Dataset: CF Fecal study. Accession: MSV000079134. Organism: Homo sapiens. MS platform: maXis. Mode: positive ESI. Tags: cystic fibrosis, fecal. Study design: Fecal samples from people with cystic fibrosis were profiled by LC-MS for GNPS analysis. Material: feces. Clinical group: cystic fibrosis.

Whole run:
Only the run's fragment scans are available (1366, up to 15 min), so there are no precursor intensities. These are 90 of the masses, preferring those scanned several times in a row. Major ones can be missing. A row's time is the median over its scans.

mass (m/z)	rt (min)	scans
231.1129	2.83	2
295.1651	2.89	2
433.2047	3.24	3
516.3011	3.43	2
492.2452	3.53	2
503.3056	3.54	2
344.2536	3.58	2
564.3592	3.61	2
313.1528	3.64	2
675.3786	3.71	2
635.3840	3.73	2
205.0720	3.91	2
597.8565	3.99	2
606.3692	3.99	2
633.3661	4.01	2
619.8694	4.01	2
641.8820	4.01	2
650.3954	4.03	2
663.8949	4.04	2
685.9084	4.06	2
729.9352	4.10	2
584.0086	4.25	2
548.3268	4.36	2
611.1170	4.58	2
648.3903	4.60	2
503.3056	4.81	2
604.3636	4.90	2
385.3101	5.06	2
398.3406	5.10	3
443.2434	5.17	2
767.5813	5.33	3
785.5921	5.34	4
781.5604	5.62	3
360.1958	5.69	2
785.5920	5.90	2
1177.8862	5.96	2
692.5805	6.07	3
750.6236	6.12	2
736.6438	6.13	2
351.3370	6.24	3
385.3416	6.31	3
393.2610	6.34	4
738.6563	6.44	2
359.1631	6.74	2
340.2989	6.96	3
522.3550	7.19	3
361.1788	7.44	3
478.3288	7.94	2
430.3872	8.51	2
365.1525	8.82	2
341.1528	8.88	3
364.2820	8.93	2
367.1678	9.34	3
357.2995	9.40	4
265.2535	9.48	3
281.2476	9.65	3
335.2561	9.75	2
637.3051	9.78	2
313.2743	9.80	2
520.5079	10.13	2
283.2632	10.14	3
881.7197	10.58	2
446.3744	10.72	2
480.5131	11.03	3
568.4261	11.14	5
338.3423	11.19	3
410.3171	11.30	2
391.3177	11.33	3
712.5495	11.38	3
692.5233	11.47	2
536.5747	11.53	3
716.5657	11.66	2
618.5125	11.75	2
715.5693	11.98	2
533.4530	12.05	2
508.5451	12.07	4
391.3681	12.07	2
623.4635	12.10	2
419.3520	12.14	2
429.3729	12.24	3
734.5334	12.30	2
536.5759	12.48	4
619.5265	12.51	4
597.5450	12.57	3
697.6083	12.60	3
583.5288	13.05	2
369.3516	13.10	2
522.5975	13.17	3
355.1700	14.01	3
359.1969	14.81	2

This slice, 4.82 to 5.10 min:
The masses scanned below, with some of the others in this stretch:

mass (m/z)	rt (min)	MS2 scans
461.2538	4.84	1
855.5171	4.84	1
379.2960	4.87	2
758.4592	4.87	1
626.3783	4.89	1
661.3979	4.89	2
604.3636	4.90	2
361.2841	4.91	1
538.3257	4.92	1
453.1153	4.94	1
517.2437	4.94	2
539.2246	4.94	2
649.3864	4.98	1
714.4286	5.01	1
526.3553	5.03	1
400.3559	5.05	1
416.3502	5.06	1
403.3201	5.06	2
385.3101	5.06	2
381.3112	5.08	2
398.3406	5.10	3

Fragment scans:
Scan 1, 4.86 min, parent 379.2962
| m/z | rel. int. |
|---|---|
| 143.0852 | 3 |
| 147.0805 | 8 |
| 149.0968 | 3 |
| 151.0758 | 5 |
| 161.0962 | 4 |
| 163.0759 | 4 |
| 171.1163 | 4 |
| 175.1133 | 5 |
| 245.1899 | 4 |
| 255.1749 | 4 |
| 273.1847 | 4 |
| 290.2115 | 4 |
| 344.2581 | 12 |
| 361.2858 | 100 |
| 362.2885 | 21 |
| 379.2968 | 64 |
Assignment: C22H39N2O3+; most likely C22H38N2O3 as [M+H]+. No structure assigned.
Fragment ions: 147.0805 = C10H11O+; 151.0758 = C9H11O2+; 161.0962 = C11H13O+; 344.2581 = C22H34NO2+ loss of H2O + NH3; 361.2858 = C22H37N2O2+ loss of H2O; 379.2968 = C22H39N2O3+ (precursor)

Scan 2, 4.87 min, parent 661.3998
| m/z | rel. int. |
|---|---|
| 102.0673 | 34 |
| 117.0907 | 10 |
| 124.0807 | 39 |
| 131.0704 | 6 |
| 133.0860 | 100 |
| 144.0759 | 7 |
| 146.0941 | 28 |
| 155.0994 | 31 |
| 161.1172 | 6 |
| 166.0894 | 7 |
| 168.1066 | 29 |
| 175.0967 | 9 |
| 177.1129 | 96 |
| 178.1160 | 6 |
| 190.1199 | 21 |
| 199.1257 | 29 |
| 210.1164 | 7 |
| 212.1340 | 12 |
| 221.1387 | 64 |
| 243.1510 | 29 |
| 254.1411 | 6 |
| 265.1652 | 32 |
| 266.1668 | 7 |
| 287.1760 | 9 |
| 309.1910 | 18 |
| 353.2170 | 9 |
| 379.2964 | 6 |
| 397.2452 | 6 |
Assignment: Tentative composition C30H61O15+. This ion alone may not settle the call.
Fragment ions: 117.0907 = C6H13O2+; 131.0704 = C6H11O3+; 133.0860 = C6H13O3+; 161.1172 = C8H17O3+; 175.0967 = C8H15O4+; 177.1129 = C8H17O4+; 221.1387 = C10H21O5+; 265.1652 = C12H25O6+; 309.1910 = C14H29O7+; 353.2170 = C16H33O8+; 397.2452 = C18H37O9+

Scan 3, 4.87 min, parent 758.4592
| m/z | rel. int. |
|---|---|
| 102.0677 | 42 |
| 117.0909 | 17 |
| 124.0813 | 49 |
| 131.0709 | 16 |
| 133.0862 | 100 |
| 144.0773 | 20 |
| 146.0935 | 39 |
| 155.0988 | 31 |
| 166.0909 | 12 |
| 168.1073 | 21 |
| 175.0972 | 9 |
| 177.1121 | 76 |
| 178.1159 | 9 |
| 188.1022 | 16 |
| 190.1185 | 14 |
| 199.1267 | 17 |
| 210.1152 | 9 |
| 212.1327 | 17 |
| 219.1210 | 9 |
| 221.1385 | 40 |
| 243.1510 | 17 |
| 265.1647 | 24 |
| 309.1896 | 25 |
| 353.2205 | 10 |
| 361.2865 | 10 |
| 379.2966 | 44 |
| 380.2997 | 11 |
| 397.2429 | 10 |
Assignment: Fragments with one fitting formula: 133.0862 C6H13O3+, 131.0709 C6H11O3+. No formula scored well. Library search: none.

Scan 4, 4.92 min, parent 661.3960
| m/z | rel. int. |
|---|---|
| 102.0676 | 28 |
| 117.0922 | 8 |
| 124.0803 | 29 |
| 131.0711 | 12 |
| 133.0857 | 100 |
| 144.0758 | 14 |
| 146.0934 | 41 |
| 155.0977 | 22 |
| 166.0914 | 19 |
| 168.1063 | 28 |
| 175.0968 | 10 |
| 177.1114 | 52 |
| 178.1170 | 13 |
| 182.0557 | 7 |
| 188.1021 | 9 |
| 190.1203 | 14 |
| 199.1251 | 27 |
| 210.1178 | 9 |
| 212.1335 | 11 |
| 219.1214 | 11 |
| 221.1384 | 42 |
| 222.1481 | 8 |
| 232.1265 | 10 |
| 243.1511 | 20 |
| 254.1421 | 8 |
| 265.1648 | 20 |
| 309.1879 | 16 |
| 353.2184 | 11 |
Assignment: Fragments with one fitting formula: 144.0758 C5H10N3O2+, 131.0711 C6H11O3+. No formula scored well. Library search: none.

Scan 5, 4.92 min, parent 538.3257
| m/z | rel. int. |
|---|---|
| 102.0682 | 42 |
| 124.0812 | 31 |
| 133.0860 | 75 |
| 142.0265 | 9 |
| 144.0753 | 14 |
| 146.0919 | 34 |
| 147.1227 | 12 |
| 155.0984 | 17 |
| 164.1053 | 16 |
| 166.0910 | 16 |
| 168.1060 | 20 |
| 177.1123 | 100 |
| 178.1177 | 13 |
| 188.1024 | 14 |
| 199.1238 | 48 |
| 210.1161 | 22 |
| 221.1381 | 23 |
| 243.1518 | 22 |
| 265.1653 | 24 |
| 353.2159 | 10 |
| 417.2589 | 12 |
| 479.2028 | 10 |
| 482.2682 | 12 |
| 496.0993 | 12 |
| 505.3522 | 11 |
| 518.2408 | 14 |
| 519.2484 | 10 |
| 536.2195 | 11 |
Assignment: Fragments with one fitting formula: 146.0919 C5H12N3O2+, 133.0860 C6H13O3+. No formula scored well. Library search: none.

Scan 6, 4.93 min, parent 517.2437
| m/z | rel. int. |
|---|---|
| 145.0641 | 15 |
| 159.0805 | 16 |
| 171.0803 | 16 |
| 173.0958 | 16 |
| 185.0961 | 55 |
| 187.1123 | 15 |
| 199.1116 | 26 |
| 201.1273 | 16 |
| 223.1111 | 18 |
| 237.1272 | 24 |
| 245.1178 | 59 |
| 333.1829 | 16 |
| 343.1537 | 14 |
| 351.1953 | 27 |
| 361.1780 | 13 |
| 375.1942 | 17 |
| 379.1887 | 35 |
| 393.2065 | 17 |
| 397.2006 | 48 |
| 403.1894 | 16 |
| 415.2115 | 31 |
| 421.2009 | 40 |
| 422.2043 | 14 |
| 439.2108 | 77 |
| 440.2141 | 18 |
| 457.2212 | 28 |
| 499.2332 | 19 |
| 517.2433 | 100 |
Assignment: C28H37O9+; most likely C28H36O9 as [M+H]+. No structure assigned.
Fragment ions: 145.0641 = C10H9O+; 159.0805 = C11H11O+; 171.0803 = C12H11O+; 173.0958 = C12H13O+; 185.0961 = C13H13O+; 187.1123 = C13H15O+; 199.1116 = C14H15O+; 201.1273 = C14H17O+; 223.1111 = C16H15O+; 237.1272 = C17H17O+; 245.1178 = C15H17O3+; 333.1829 = C23H25O2+; 343.1537 = C20H23O5+; 351.1953 = C23H27O3+; 375.1942 = C25H27O3+; 379.1887 = C24H27O4+; 393.2065 = C25H29O4+; 397.2006 = C24H29O5+; 403.1894 = C26H27O4+; 415.2115 = C24H31O6+; 421.2009 = C26H29O5+; 439.2108 = C26H31O6+ loss of C2H6O3; 457.2212 = C26H33O7+ loss of C2H4O2; 499.2332 = C28H35O8+ loss of H2O; 517.2433 = C28H37O9+ (precursor)

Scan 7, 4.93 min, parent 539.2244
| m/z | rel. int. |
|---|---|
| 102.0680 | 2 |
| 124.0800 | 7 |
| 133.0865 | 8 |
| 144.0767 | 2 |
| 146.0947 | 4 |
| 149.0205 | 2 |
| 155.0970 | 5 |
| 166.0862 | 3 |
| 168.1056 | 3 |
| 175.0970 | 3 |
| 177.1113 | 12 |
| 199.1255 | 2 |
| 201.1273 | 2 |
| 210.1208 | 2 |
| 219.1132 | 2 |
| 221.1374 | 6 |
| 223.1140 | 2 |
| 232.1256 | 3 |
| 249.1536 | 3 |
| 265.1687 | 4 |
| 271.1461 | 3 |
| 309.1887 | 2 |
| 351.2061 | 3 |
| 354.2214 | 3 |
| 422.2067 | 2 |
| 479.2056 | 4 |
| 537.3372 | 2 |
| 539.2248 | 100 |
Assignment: Comes out with scan 6, and the two masses fit one molecule, C28H36O9, as [M+H]+ there and [M+Na]+ here. The ion is then C28H36NaO9+.
Fragment ions: 133.0865 = C6H13O3+; 149.0205 = C6H6NaO3+; 175.0970 = C8H15O4+; 177.1113 = C8H17O4+; 201.1273 = C14H17O+; 221.1374 = C10H21O5+; 232.1256 = C18H16+•; 309.1887 = C14H29O7+; 539.2248 = C28H36NaO9+ (precursor)

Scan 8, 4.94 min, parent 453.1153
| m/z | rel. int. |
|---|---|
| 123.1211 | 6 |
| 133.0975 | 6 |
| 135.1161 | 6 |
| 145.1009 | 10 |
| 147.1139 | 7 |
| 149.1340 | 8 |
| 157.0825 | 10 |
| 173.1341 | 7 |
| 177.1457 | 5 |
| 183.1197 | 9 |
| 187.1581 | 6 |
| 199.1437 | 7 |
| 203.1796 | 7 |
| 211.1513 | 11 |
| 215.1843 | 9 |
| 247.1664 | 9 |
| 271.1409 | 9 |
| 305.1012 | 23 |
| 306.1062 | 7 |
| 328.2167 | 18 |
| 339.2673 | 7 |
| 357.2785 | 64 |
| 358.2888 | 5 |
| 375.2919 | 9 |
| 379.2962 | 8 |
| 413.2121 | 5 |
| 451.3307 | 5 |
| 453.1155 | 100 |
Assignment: Fragments with one fitting formula: 145.1009 C11H13+, 135.1161 C10H15+. No formula scored well. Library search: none.

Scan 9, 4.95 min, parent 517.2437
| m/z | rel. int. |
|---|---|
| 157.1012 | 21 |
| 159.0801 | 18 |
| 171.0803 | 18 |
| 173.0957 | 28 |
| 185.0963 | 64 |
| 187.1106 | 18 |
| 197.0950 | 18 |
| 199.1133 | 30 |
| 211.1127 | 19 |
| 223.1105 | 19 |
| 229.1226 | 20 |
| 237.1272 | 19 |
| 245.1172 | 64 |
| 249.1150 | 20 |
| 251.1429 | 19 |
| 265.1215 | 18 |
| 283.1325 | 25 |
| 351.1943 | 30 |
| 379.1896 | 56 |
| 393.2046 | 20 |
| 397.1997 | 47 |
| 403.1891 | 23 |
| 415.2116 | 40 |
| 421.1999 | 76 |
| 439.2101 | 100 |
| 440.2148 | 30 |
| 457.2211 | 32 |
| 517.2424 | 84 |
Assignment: C28H37O9+; most likely C28H36O9 as [M+H]+. No structure assigned.
Fragment ions: 157.1012 = C12H13+; 159.0801 = C11H11O+; 171.0803 = C12H11O+; 173.0957 = C12H13O+; 185.0963 = C13H13O+; 187.1106 = C13H15O+; 197.0950 = C14H13O+; 211.1127 = C15H15O+; 223.1105 = C16H15O+; 229.1226 = C15H17O2+; 237.1272 = C17H17O+; 245.1172 = C15H17O3+; 251.1429 = C18H19O+; 265.1215 = C18H17O2+; 283.1325 = C18H19O3+; 351.1943 = C23H27O3+; 379.1896 = C24H27O4+; 393.2046 = C25H29O4+; 397.1997 = C24H29O5+; 403.1891 = C26H27O4+; 415.2116 = C24H31O6+; 421.1999 = C26H29O5+; 439.2101 = C26H31O6+ loss of C2H6O3; 457.2211 = C26H33O7+ loss of C2H4O2; 517.2424 = C28H37O9+ (precursor)

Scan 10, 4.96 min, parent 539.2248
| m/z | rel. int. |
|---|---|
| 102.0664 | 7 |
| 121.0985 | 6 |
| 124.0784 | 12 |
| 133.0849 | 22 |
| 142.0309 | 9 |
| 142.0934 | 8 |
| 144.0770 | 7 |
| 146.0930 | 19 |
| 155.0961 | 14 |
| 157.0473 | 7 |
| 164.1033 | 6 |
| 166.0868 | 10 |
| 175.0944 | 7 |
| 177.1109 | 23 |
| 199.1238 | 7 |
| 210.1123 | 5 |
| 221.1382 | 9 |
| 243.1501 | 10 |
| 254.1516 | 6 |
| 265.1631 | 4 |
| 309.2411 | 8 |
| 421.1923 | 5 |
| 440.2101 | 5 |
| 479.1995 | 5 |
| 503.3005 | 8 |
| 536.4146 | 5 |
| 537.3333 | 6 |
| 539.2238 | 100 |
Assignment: Appears at about the same time as scan 6, and together they fit one molecule, C28H36O9, as [M+H]+ there and [M+Na]+ here. So this ion is probably C28H36NaO9+.

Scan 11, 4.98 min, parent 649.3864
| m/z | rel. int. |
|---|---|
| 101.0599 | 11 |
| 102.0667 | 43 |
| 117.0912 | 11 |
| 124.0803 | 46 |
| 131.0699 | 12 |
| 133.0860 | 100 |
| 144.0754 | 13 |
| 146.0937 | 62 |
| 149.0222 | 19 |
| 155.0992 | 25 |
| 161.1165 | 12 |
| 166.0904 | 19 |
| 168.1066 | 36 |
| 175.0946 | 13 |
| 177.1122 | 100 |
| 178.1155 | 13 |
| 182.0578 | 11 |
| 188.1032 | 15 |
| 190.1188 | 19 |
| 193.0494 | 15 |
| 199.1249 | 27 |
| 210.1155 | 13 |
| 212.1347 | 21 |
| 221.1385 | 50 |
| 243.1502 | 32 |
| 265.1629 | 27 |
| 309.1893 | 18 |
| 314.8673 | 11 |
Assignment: Fragments with one fitting formula: 117.0912 C6H13O2+, 101.0599 C5H9O2+. No formula scored well. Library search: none.

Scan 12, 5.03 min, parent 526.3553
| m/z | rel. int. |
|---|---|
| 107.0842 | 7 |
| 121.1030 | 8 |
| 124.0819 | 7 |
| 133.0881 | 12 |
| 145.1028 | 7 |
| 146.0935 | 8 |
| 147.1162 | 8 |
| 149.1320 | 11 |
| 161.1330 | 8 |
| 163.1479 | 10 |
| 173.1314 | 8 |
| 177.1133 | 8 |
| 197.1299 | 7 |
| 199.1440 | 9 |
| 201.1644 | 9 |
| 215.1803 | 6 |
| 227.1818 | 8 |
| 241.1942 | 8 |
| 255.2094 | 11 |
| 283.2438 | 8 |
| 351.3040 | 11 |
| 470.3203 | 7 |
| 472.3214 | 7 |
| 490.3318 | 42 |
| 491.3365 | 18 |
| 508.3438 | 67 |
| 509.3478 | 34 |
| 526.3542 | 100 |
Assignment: C29H52NO5S+; most likely C29H51NO5S as [M+H]+. No structure assigned. Likely class: Steroids and steroid derivatives.
Fragment ions: 147.1162 = C11H15+; 149.1320 = C11H17+; 161.1330 = C12H17+; 163.1479 = C12H19+; 173.1314 = C13H17+; 201.1644 = C15H21+; 215.1803 = C16H23+; 227.1818 = C14H27S+; 241.1942 = C18H25+; 255.2094 = C19H27+; 283.2438 = C18H35S+; 351.3040 = C26H39+; 490.3318 = C29H48NO3S+ loss of 2 H2O; 508.3438 = C29H50NO4S+ loss of H2O; 526.3542 = C29H52NO5S+ (precursor)

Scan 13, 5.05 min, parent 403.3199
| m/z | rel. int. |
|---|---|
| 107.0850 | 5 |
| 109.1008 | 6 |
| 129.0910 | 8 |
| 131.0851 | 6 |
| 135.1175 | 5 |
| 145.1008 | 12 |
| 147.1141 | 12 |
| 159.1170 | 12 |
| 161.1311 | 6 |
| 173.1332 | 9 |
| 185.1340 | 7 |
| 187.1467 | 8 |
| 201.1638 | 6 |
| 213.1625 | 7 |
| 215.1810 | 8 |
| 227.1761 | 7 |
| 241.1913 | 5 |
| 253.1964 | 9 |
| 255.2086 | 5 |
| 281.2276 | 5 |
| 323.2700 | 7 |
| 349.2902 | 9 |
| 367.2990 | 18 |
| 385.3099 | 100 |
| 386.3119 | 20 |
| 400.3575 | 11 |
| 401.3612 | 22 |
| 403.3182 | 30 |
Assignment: [M+H-2H2O]+ of C26H46O5; a weak lead is CC(CCC(O)CCO)C1CCC2C3C(O)CC4CC(O)CCC4(C)C3CC(O)C12C or something close to it. Likely class: Steroids and steroid derivatives.
Fragment ions: 107.0850 = C8H11+; 109.1008 = C8H13+; 129.0910 = C7H13O2+; 131.0851 = C10H11+; 135.1175 = C10H15+; 145.1008 = C11H13+; 159.1170 = C12H15+; 173.1332 = C13H17+; 201.1638 = C15H21+; 213.1625 = C16H21+; 349.2902 = C26H37+ loss of 3 H2O; 367.2990 = C26H39O+ loss of 2 H2O; 385.3099 = C26H41O2+ loss of H2O; 403.3182 = C26H43O3+ (precursor)

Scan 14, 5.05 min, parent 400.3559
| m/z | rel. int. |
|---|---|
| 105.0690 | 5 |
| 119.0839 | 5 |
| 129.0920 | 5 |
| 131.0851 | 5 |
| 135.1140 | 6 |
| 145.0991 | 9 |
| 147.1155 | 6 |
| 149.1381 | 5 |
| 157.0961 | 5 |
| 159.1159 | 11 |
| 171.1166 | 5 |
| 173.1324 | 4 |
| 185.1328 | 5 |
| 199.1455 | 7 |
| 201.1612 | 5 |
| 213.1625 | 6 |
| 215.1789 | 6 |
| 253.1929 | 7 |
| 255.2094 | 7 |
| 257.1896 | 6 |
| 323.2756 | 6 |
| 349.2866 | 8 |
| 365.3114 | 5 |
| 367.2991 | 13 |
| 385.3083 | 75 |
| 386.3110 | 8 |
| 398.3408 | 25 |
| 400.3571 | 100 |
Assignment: Fragments with one fitting formula: 173.1324 C13H17+, 171.1166 C13H15+, 159.1159 C12H15+, 131.0851 C10H11+, 105.0690 C8H9+. No formula scored well. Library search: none.

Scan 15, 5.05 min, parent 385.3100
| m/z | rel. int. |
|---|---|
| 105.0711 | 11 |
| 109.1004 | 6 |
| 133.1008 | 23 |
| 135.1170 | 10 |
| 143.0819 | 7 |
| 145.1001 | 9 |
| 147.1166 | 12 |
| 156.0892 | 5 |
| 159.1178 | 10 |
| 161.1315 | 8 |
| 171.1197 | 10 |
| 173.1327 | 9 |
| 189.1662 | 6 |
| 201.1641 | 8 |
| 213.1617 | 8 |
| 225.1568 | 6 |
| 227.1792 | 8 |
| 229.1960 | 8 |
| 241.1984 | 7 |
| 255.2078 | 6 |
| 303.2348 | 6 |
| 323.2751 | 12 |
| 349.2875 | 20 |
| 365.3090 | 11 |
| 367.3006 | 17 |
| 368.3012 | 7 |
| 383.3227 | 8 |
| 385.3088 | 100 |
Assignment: Ion formula C26H41O2+; adduct and structure open. Likely class: Steroids and steroid derivatives.
Fragment ions: 109.1004 = C8H13+; 133.1008 = C10H13+; 135.1170 = C10H15+; 145.1001 = C11H13+; 147.1166 = C11H15+; 161.1315 = C12H17+; 173.1327 = C13H17+; 201.1641 = C15H21+; 227.1792 = C17H23+; 229.1960 = C17H25+; 323.2751 = C24H35+ loss of C2H6O2; 349.2875 = C26H37+ loss of 2 H2O; 367.3006 = C26H39O+ loss of H2O; 385.3088 = C26H41O2+ (precursor)

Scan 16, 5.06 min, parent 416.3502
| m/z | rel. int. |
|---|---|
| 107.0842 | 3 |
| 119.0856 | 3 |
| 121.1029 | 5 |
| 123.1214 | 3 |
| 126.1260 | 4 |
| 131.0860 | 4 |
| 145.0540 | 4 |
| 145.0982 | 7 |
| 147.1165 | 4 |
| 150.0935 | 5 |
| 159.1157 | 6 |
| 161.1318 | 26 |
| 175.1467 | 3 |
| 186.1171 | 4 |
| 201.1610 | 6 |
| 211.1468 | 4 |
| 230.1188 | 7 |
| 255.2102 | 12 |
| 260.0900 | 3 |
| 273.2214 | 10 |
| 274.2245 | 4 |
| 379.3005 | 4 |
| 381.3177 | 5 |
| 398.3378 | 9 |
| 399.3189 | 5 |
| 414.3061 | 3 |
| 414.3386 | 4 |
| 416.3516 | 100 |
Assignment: Tentative composition C27H46NO2+.

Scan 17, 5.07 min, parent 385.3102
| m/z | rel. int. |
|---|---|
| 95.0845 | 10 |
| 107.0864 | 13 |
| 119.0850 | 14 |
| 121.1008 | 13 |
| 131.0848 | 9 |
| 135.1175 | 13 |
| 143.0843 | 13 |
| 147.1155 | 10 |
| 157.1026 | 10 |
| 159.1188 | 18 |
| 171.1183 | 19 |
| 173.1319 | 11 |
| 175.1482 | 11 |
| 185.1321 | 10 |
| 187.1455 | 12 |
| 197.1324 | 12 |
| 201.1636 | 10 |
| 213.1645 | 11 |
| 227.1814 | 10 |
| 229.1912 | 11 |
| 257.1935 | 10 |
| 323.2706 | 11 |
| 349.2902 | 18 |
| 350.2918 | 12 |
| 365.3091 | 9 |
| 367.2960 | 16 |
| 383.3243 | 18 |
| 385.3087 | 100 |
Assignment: Ion formula C26H41O2+; adduct and structure open. A better scan would help confirm this.

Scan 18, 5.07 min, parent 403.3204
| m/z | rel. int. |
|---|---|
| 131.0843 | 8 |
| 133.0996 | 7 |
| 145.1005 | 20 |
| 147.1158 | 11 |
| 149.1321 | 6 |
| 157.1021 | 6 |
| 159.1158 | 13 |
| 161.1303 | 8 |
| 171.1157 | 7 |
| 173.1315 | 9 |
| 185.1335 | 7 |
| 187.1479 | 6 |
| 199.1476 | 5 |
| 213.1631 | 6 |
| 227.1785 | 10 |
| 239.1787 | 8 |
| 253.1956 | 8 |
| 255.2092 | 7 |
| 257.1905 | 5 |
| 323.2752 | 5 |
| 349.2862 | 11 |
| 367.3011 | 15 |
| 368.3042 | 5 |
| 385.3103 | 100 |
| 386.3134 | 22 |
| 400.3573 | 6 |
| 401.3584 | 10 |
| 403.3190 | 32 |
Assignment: Ion formula C26H43O3+; adduct and structure open. Likely class: Steroids and steroid derivatives.
Fragment ions: 145.1005 = C11H13+; 147.1158 = C11H15+; 149.1321 = C11H17+; 159.1158 = C12H15+; 171.1157 = C13H15+; 173.1315 = C13H17+; 185.1335 = C14H17+; 187.1479 = C14H19+; 199.1476 = C15H19+; 213.1631 = C16H21+; 227.1785 = C17H23+; 255.2092 = C19H27+; 257.1905 = C18H25O+; 367.3011 = C26H39O+ loss of 2 H2O; 385.3103 = C26H41O2+ loss of H2O; 403.3190 = C26H43O3+ (precursor)

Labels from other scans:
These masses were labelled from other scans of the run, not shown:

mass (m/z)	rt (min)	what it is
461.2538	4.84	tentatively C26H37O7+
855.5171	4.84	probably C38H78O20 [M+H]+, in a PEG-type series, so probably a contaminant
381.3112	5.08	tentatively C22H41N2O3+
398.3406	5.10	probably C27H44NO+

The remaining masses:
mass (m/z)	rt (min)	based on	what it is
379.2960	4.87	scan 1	probably C22H38N2O3 [M+H]+
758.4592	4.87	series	probably an ethoxylated polymer, one of a series 44.026 Da apart in neutral mass
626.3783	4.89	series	probably an ethoxylated polymer, one of a series 44.026 Da apart in neutral mass
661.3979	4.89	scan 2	tentatively C30H61O15+
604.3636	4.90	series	probably an ethoxylated polymer, one of a series 44.026 Da apart in neutral mass
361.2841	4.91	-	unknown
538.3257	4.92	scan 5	unknown
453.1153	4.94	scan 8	unknown
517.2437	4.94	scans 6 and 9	probably C28H36O9 [M+H]+
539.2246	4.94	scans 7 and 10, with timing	probably [M+Na]+ of the molecule that gives 517.2437 (C28H36O9)
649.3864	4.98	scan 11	unknown
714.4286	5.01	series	probably an ethoxylated polymer, one of a series 44.026 Da apart in neutral mass
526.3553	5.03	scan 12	probably C29H51NO5S [M+H]+
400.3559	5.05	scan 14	unknown
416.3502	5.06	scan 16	tentatively C27H46NO2+
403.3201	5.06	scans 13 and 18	tentatively CC(CCC(O)CCO)C1CCC2C3C(O)CC4CC(O)CCC4(C)C3CC(O)C12C or an isomer, C26H46O5 [M+H-2H2O]+
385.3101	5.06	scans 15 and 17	C26H41O2+

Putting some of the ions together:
- At 4.94 min, 2 masses probably come from one molecule, C28H36O9: 517.2437 [M+H]+ and 539.2246 [M+Na]+.